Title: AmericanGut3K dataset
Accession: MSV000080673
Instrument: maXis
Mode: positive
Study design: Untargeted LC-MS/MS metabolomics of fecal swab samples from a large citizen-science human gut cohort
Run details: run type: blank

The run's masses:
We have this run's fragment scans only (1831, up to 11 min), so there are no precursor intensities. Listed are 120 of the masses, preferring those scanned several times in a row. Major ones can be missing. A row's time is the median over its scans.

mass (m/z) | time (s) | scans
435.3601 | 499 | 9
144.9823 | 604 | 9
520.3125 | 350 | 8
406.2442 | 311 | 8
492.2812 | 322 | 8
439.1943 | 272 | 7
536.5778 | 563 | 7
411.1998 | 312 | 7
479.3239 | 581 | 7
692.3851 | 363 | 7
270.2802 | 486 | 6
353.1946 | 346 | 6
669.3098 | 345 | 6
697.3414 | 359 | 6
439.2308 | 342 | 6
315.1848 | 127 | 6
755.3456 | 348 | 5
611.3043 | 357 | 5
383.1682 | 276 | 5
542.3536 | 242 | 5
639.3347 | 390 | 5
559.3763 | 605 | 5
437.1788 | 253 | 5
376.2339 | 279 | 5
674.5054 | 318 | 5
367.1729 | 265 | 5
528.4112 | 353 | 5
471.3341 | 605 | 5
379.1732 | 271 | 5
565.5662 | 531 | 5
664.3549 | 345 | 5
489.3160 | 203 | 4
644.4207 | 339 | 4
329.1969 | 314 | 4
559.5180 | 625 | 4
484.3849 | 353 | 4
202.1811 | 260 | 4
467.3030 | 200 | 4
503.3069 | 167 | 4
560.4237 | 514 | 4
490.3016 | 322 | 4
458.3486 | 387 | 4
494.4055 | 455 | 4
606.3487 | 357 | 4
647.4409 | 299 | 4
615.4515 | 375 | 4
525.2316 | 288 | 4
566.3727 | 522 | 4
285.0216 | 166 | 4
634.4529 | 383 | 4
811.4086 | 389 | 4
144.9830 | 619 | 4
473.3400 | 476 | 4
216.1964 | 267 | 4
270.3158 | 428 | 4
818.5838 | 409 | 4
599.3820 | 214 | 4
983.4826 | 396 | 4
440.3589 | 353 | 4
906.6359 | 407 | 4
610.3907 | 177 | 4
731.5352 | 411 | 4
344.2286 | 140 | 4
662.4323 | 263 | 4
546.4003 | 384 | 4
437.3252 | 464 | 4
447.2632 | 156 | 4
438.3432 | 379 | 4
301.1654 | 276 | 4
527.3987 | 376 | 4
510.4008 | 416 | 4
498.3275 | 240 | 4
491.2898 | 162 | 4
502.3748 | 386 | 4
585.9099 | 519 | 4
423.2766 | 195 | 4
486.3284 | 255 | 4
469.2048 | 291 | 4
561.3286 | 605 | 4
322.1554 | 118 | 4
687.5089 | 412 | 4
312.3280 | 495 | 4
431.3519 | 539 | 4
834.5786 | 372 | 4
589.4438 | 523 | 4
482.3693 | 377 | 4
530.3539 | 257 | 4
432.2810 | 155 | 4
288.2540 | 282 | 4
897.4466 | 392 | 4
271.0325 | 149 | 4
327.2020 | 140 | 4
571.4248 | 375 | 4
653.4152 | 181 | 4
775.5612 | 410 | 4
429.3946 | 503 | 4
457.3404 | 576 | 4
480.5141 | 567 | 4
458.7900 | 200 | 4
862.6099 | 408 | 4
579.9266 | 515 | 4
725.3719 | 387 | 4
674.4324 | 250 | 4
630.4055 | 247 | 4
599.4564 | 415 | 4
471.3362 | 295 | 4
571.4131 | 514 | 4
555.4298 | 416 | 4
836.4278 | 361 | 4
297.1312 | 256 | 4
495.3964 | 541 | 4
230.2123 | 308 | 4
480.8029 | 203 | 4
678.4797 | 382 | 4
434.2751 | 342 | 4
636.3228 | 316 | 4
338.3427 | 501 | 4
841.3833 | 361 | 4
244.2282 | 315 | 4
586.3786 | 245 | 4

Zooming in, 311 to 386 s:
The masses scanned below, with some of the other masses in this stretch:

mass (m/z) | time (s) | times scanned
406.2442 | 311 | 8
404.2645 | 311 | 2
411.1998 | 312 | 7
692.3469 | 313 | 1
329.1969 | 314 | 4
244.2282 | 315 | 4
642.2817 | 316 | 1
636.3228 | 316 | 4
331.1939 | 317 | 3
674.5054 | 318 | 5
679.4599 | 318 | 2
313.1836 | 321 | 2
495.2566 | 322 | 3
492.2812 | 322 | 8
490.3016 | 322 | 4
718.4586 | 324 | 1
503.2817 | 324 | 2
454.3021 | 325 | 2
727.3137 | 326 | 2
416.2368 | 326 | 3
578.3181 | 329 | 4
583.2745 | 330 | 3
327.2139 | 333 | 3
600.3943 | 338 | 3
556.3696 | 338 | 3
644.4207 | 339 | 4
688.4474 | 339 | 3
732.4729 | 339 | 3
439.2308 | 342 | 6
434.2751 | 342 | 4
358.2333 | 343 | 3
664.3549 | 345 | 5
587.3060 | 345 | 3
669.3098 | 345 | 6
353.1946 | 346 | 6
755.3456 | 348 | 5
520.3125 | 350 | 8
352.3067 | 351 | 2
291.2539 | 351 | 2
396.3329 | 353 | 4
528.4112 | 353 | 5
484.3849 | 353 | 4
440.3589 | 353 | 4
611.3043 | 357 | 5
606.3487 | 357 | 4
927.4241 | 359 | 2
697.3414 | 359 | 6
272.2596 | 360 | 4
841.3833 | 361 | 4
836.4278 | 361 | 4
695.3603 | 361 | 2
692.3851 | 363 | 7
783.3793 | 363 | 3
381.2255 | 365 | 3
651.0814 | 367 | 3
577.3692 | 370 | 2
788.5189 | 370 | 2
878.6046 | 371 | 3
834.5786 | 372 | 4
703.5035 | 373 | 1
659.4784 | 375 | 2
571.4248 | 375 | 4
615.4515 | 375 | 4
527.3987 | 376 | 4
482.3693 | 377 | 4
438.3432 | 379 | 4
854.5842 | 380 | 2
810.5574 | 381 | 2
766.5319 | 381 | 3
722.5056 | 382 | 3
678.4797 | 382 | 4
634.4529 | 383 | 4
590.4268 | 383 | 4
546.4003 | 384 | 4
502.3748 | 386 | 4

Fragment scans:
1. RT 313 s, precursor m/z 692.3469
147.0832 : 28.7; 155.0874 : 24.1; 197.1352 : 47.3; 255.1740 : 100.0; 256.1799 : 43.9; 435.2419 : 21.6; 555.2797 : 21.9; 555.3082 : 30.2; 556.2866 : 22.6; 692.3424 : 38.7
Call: Tentative composition C32H54NO15+. This ion alone may not settle the call.

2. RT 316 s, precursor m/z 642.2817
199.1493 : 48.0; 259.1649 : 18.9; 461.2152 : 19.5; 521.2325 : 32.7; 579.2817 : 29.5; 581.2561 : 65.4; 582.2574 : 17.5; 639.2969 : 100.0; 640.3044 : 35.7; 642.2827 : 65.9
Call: No annotation.

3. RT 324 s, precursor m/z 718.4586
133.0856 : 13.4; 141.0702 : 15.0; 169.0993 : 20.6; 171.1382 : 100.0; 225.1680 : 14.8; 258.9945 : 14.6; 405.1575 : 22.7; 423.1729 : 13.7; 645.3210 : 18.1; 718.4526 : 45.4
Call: Fragments with one fitting formula: 171.1382 C10H19O2+, 141.0702 C11H9+.

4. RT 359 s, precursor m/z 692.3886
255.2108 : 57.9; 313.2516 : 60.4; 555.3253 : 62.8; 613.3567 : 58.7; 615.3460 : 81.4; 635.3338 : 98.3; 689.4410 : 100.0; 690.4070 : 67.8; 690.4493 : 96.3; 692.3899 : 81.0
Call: Unknown.

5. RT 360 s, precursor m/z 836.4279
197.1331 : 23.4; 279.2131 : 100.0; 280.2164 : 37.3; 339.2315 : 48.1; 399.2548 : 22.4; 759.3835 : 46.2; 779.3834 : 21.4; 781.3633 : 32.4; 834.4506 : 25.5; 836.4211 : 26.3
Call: Tentative composition C39H66NO18+. This ion alone may not settle the call. (p = 0.67).
Fragment ions: 197.1331 C15H17+; 339.2315 C23H31O2+; 399.2548 C28H33NO+•; 759.3835 C33H61NO18+•; 836.4211 C39H66NO18+ precursor

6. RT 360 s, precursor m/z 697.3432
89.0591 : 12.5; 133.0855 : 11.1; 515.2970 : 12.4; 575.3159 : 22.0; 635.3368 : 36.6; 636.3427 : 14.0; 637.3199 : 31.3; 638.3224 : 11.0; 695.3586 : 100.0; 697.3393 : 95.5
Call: Tentative composition C33H54NaO14+. A better scan would help confirm this. (p = 0.76).
Fragment ions: 89.0591 C4H9O2+; 575.3159 C30H48NaO9+ loss of C3H6O5; 635.3368 C32H52NaO11+ loss of CH2O3; 697.3393 C33H54NaO14+ precursor

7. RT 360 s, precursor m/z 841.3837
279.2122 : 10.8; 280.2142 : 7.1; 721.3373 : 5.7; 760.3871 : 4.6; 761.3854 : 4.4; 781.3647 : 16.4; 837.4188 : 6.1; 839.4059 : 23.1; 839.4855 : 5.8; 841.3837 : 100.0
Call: Tentative composition C41H54N8NaO10+. A better scan would help confirm this. (p = 0.79).
Fragment ions: 279.2122 C10H27N6O3+; 841.3837 C41H54N8NaO10+ precursor

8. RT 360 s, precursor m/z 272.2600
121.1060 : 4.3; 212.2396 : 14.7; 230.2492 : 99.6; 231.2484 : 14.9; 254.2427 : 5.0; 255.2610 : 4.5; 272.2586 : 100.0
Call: Ion formula C16H34NO2+; adduct and structure open. A better scan would help confirm this.

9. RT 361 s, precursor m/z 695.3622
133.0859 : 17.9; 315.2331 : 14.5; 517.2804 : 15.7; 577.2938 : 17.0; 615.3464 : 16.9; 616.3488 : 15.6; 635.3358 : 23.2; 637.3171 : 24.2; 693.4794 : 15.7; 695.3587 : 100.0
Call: Tentative composition C36H55O13+. A better scan would help confirm this.

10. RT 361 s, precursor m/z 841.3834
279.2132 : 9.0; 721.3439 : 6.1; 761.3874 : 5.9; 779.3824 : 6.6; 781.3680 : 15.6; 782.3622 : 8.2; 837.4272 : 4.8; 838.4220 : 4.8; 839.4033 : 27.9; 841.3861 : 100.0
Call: Tentative composition C41H54N8NaO10+. A better scan would help confirm this. (p = 0.78).
Fragment ions: 779.3824 C40H52N8NaO7+ loss of CH2O3; 781.3680 C41H49N8O8+; 782.3622 C40H51N6NaO9+•; 841.3861 C41H54N8NaO10+ precursor

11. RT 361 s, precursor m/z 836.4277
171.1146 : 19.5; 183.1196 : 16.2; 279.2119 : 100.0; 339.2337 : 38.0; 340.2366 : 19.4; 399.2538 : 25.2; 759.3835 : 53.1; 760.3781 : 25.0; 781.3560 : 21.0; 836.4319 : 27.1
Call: Tentative composition C39H66NO18+. This ion alone may not settle the call. (p = 0.59).
Fragment ions: 279.2119 C21H27+; 399.2538 C25H35O4+; 759.3835 C33H61NO18+•; 760.3781 C36H58NO16+ loss of C3H8O2; 836.4319 C39H66NO18+ precursor

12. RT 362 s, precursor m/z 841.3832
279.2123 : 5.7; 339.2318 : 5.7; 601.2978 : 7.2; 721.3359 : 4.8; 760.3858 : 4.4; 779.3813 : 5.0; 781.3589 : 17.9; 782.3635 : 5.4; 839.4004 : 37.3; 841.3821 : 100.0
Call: Tentative composition C41H54N8NaO10+. A better scan would help confirm this. (p = 0.78).
Fragment ions: 279.2123 C10H27N6O3+; 339.2318 C23H31O2+; 779.3813 C40H52N8NaO7+ loss of CH2O3; 781.3589 C39H50N8NaO8+ loss of C2H4O2; 841.3821 C41H54N8NaO10+ precursor

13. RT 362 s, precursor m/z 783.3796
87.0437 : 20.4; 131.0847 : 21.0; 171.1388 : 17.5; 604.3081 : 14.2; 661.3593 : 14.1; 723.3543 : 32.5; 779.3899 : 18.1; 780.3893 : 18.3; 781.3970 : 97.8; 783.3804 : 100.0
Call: Mass differences fit C2H4O2 to 723.3543. Fragments with one fitting formula: 131.0847 C10H11+, 87.0437 C4H7O2+.

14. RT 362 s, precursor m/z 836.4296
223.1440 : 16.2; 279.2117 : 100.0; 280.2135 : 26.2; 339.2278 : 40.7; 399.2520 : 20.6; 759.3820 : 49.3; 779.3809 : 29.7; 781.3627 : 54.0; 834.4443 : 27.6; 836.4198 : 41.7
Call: Tentative composition C39H66NO18+. This ion alone may not settle the call.

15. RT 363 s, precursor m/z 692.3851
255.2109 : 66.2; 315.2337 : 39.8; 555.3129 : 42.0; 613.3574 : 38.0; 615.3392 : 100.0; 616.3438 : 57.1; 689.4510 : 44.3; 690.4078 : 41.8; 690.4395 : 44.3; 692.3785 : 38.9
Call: Tentative composition C33H58NO14+. A better scan would help confirm this. (p = 0.82).
Fragment ions: 255.2109 C19H27+; 555.3129 C29H47O10+ loss of C4H11NO4; 613.3574 C32H53O11+ loss of CH5NO3; 615.3392 C31H51O12+ loss of C2H7NO2; 616.3438 C31H52O12+•; 692.3785 C33H58NO14+ precursor

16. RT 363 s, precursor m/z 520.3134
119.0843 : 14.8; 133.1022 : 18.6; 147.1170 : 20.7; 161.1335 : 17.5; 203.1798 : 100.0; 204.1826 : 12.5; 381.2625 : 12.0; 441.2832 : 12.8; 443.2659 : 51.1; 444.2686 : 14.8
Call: Tentative composition C25H46NO10+. (p = 0.70).
Fragment ions: 119.0843 C9H11+; 147.1170 C11H15+; 203.1798 C15H23+; 381.2625 C22H37O5+ loss of C3H9NO5; 441.2832 C24H41O7+ loss of CH5NO3; 443.2659 C23H39O8+ loss of C2H7NO2

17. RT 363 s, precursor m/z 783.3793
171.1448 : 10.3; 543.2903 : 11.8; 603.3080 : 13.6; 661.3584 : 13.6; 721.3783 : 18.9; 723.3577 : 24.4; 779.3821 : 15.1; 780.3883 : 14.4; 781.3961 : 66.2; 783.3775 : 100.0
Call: Mass differences fit C2H4O2 to 723.3577.

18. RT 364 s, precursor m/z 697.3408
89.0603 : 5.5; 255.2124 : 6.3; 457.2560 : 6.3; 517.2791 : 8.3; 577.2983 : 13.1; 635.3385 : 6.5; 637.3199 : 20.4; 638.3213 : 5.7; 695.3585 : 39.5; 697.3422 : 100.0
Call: Tentative composition C33H54NaO14+. A better scan would help confirm this. (p = 0.81).
Fragment ions: 89.0603 C4H9O2+; 457.2560 C25H38NaO6+; 517.2791 C27H42NaO8+ loss of C6H12O6; 635.3385 C32H52NaO11+ loss of CH2O3; 697.3422 C33H54NaO14+ precursor

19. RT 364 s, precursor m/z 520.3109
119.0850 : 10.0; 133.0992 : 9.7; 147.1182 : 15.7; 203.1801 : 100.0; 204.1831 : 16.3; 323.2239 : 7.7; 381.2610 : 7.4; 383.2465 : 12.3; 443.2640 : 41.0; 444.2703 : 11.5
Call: Tentative composition C25H46NO10+. (p = 0.70).
Fragment ions: 119.0850 C9H11+; 203.1801 C15H23+; 381.2610 C22H37O5+ loss of C3H9NO5; 383.2465 C24H33NO3+•; 443.2640 C23H39O8+ loss of C2H7NO2

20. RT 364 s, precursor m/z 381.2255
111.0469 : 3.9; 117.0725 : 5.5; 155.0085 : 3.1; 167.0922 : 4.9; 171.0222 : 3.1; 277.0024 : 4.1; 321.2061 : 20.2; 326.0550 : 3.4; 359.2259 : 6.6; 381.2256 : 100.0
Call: Tentative composition C19H34NaO6+. A better scan would help confirm this.

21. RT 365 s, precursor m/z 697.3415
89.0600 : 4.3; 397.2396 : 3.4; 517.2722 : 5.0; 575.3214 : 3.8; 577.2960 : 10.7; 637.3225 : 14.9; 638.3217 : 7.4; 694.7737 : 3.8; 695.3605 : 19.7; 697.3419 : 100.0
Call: Tentative composition C33H54NaO14+. A better scan would help confirm this.

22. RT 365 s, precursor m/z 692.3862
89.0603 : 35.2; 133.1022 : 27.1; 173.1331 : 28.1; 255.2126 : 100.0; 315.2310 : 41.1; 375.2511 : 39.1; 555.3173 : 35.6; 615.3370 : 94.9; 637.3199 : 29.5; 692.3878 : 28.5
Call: Tentative composition C33H58NO14+. A better scan would help confirm this. (p = 0.79).
Fragment ions: 89.0603 C4H9O2+; 173.1331 C13H17+; 315.2310 C21H31O2+; 375.2511 C23H35O4+; 555.3173 C29H47O10+ loss of C4H11NO4; 615.3370 C31H51O12+ loss of C2H7NO2; 692.3878 C33H58NO14+ precursor

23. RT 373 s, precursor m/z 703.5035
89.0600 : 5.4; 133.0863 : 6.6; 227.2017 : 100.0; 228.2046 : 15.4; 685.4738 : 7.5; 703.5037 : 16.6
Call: Tentative composition C34H72NO13+. The selected precursor is its M+1 isotope peak.

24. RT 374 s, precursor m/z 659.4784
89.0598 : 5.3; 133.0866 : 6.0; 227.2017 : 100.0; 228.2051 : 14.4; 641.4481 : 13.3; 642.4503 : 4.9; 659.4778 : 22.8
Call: Fragments with one fitting formula: 89.0598 C4H9O2+.

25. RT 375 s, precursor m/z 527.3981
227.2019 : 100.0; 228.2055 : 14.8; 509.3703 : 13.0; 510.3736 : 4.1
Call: Tentative composition C26H56NO9+. The selected precursor is its M+1 isotope peak.

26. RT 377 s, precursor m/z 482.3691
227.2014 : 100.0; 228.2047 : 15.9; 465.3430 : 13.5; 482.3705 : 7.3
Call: [M+NH4]+ of C24H48O8; probably CCCCCCCCCCCC(=O)OCCOCCOCCOCCOCCOCCO or a near isomer. (p = 0.77). Class: Fatty Acyls.
Fragment ions: 227.2014 C14H27O2+; 465.3430 C24H49O8+ loss of NH3; 482.3705 C24H52NO8+ precursor

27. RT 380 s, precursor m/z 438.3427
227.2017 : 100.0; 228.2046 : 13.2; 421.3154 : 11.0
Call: Tentative composition C22H48NO7+. The call may need more than this one scan.

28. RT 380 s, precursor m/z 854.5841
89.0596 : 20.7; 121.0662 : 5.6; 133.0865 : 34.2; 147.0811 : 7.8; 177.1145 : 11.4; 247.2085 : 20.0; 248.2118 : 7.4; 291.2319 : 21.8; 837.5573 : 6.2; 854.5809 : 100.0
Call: Tentative composition C43H84NO15+. (p = 0.79).
Fragment ions: 89.0596 C4H9O2+; 147.0811 C10H11O+; 291.2319 C19H31O2+; 837.5573 C43H81O15+ loss of NH3; 854.5809 C43H84NO15+ precursor

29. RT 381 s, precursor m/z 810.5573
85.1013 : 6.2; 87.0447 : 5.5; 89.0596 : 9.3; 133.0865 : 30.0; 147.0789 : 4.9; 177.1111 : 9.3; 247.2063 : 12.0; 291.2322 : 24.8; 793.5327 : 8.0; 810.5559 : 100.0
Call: C41H80NO14+; most likely C41H76O14 as [M+NH4]+. No structure assigned. A better scan would help confirm this. (p = 0.70).
Fragment ions: 85.1013 C6H13+; 87.0447 C4H7O2+; 89.0596 C4H9O2+; 247.2063 C17H27O+; 291.2322 C19H31O2+; 793.5327 C41H77O14+ loss of NH3; 810.5559 C41H80NO14+ precursor
Ranked candidates for C41H76O14 [M+NH4]+: 0.30 CCCCCCCCCc1ccc(OCCOCCOCCOCCOCCOCCOCCOCCOCCOCCOCCOCCOCCO)cc1; 0.70 none of these

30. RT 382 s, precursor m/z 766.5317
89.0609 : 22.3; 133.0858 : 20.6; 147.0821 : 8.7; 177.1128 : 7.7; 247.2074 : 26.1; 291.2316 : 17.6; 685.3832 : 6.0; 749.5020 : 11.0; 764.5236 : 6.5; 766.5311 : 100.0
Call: Tentative composition C39H76NO13+. A better scan would help confirm this.

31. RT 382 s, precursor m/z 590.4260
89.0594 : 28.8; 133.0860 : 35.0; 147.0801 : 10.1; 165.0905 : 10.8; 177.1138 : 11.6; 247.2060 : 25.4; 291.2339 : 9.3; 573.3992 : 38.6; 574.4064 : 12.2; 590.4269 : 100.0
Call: Tentative composition C31H60NO9+. (p = 0.79).
Fragment ions: 147.0801 C10H11O+; 165.0905 C10H13O2+; 247.2060 C17H27O+; 573.3992 C31H57O9+ loss of NH3; 590.4269 C31H60NO9+ precursor

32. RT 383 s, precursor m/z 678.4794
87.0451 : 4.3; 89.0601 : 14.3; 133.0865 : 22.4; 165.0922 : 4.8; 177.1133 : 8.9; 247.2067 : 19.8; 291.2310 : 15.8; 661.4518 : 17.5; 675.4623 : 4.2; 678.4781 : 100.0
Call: Tentative composition C35H68NO11+. (p = 0.78).
Fragment ions: 89.0601 C4H9O2+; 247.2067 C17H27O+; 291.2310 C19H31O2+; 661.4518 C35H65O11+ loss of NH3

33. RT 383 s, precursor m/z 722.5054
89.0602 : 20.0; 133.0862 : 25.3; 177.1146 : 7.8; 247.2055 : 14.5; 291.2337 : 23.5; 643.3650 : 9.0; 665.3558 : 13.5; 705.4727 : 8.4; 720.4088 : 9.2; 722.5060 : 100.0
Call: Tentative composition C37H72NO12+.

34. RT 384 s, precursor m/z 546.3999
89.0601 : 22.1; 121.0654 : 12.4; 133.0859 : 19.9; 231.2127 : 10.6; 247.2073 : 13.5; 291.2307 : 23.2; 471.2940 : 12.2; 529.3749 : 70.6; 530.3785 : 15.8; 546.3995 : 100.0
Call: C29H56NO8+; most likely C29H52O8 as [M+NH4]+. No structure assigned. (p = 0.88).
Fragment ions: 121.0654 C8H9O+; 291.2307 C19H31O2+; 529.3749 C29H53O8+ loss of NH3; 546.3995 C29H56NO8+ precursor
Ranked candidates for C29H52O8 [M+NH4]+: 0.21 CCCCCCC(C)(C)c1ccc(OCCOCCOCCOCCOCCOCCOCCO)cc1; 0.12 CCCCCCCCCc1ccc(OCCOCCOCCOCCOCCOCCOCCO)cc1; 0.67 none of these

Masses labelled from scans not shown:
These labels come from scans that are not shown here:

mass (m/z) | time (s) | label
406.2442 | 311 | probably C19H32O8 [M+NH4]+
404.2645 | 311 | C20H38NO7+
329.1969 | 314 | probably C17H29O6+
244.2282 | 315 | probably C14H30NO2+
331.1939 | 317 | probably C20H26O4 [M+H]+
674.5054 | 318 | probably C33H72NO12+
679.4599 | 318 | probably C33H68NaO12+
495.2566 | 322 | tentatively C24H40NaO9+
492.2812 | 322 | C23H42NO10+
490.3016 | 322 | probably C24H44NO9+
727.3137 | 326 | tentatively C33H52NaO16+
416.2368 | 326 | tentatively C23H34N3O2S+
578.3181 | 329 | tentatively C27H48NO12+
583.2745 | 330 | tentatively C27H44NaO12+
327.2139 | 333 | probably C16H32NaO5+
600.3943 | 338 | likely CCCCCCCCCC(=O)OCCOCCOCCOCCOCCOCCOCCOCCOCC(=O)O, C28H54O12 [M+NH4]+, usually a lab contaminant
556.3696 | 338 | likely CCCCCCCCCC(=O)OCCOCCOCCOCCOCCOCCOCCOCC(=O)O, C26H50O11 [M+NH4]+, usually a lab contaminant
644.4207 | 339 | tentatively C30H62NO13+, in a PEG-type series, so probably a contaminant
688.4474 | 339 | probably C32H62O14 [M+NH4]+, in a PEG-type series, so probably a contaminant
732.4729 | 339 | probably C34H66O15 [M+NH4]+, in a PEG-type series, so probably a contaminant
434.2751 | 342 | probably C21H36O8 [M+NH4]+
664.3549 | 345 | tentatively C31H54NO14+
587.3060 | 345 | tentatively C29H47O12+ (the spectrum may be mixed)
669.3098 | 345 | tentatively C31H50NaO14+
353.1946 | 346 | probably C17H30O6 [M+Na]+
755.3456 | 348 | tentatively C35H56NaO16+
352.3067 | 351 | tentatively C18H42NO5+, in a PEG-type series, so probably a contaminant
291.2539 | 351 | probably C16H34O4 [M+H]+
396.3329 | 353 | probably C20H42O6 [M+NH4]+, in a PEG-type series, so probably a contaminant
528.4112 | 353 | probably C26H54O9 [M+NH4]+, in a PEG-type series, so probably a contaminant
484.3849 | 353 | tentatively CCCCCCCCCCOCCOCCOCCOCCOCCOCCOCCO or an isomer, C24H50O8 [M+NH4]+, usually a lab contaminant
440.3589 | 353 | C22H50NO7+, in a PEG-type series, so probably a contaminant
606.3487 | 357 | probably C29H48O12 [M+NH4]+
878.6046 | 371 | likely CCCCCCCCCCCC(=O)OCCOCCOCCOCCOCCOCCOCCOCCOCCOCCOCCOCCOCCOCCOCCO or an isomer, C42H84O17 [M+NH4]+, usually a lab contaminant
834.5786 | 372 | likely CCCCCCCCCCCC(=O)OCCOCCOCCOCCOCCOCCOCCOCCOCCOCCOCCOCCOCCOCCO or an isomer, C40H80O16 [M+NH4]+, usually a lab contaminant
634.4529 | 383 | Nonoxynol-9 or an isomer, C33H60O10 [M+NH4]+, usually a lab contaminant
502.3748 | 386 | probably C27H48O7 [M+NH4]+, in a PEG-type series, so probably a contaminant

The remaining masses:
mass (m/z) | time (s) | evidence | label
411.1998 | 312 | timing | probably [M+Na]+ of the molecule that gives 406.2442 (C19H32O8)
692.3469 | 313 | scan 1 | tentatively C32H54NO15+
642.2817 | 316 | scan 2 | unlabelled
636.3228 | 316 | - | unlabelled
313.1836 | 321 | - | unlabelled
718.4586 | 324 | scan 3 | unlabelled
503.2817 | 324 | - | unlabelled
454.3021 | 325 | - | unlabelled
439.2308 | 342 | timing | probably [M+Na]+ of the molecule that gives 434.2751 (C21H36O8)
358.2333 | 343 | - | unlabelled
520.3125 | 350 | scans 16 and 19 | tentatively C25H46NO10+
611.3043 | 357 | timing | probably [M+Na]+ of the molecule that gives 606.3487 (C29H48O12)
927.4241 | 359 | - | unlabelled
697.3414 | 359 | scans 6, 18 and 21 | tentatively C33H54NaO14+
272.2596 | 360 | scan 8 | probably C16H34NO2+
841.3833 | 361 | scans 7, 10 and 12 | tentatively C41H54N8NaO10+
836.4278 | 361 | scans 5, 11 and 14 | tentatively C39H66NO18+
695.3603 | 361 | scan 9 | tentatively C36H55O13+
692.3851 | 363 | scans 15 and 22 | tentatively C33H58NO14+
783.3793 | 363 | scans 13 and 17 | unlabelled
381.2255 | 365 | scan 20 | tentatively C19H34NaO6+
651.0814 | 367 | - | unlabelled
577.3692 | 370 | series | likely an ethoxylated polymer, in a series with steps of C2H4O
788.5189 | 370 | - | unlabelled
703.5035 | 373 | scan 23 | perhaps an isotope peak of C34H72NO13+, in a PEG-type series, so probably a contaminant
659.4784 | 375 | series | likely an ethoxylated polymer, in a series with steps of C2H4O
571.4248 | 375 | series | likely an ethoxylated polymer, in a series with steps of C2H4O
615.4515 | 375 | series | likely an ethoxylated polymer, in a series with steps of C2H4O
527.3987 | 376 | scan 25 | perhaps an isotope peak of C26H56NO9+, in a PEG-type series, so probably a contaminant
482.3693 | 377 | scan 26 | likely CCCCCCCCCCCC(=O)OCCOCCOCCOCCOCCOCCO or an isomer, C24H48O8 [M+NH4]+, usually a lab contaminant
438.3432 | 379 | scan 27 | tentatively C22H48NO7+
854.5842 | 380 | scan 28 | tentatively C43H84NO15+, in a PEG-type series, so probably a contaminant
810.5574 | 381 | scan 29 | probably C41H76O14 [M+NH4]+, in a PEG-type series, so probably a contaminant
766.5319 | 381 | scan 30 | tentatively C39H76NO13+, in a PEG-type series, so probably a contaminant
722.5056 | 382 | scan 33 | tentatively C37H72NO12+, in a PEG-type series, so probably a contaminant
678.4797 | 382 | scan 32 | tentatively C35H68NO11+, in a PEG-type series, so probably a contaminant
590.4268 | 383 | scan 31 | tentatively C31H60NO9+, in a PEG-type series, so probably a contaminant
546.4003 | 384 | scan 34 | probably C29H52O8 [M+NH4]+, in a PEG-type series, so probably a contaminant

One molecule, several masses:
- At 311 s, 2 masses probably come from one molecule, C19H32O8: 406.2442 [M+NH4]+ and 411.1998 [M+Na]+.
- At 342 s, 2 masses probably come from one molecule, C21H36O8: 434.2751 [M+NH4]+ and 439.2308 [M+Na]+.
- At 357 s, 2 masses probably come from one molecule, C29H48O12: 606.3487 [M+NH4]+ and 611.3043 [M+Na]+.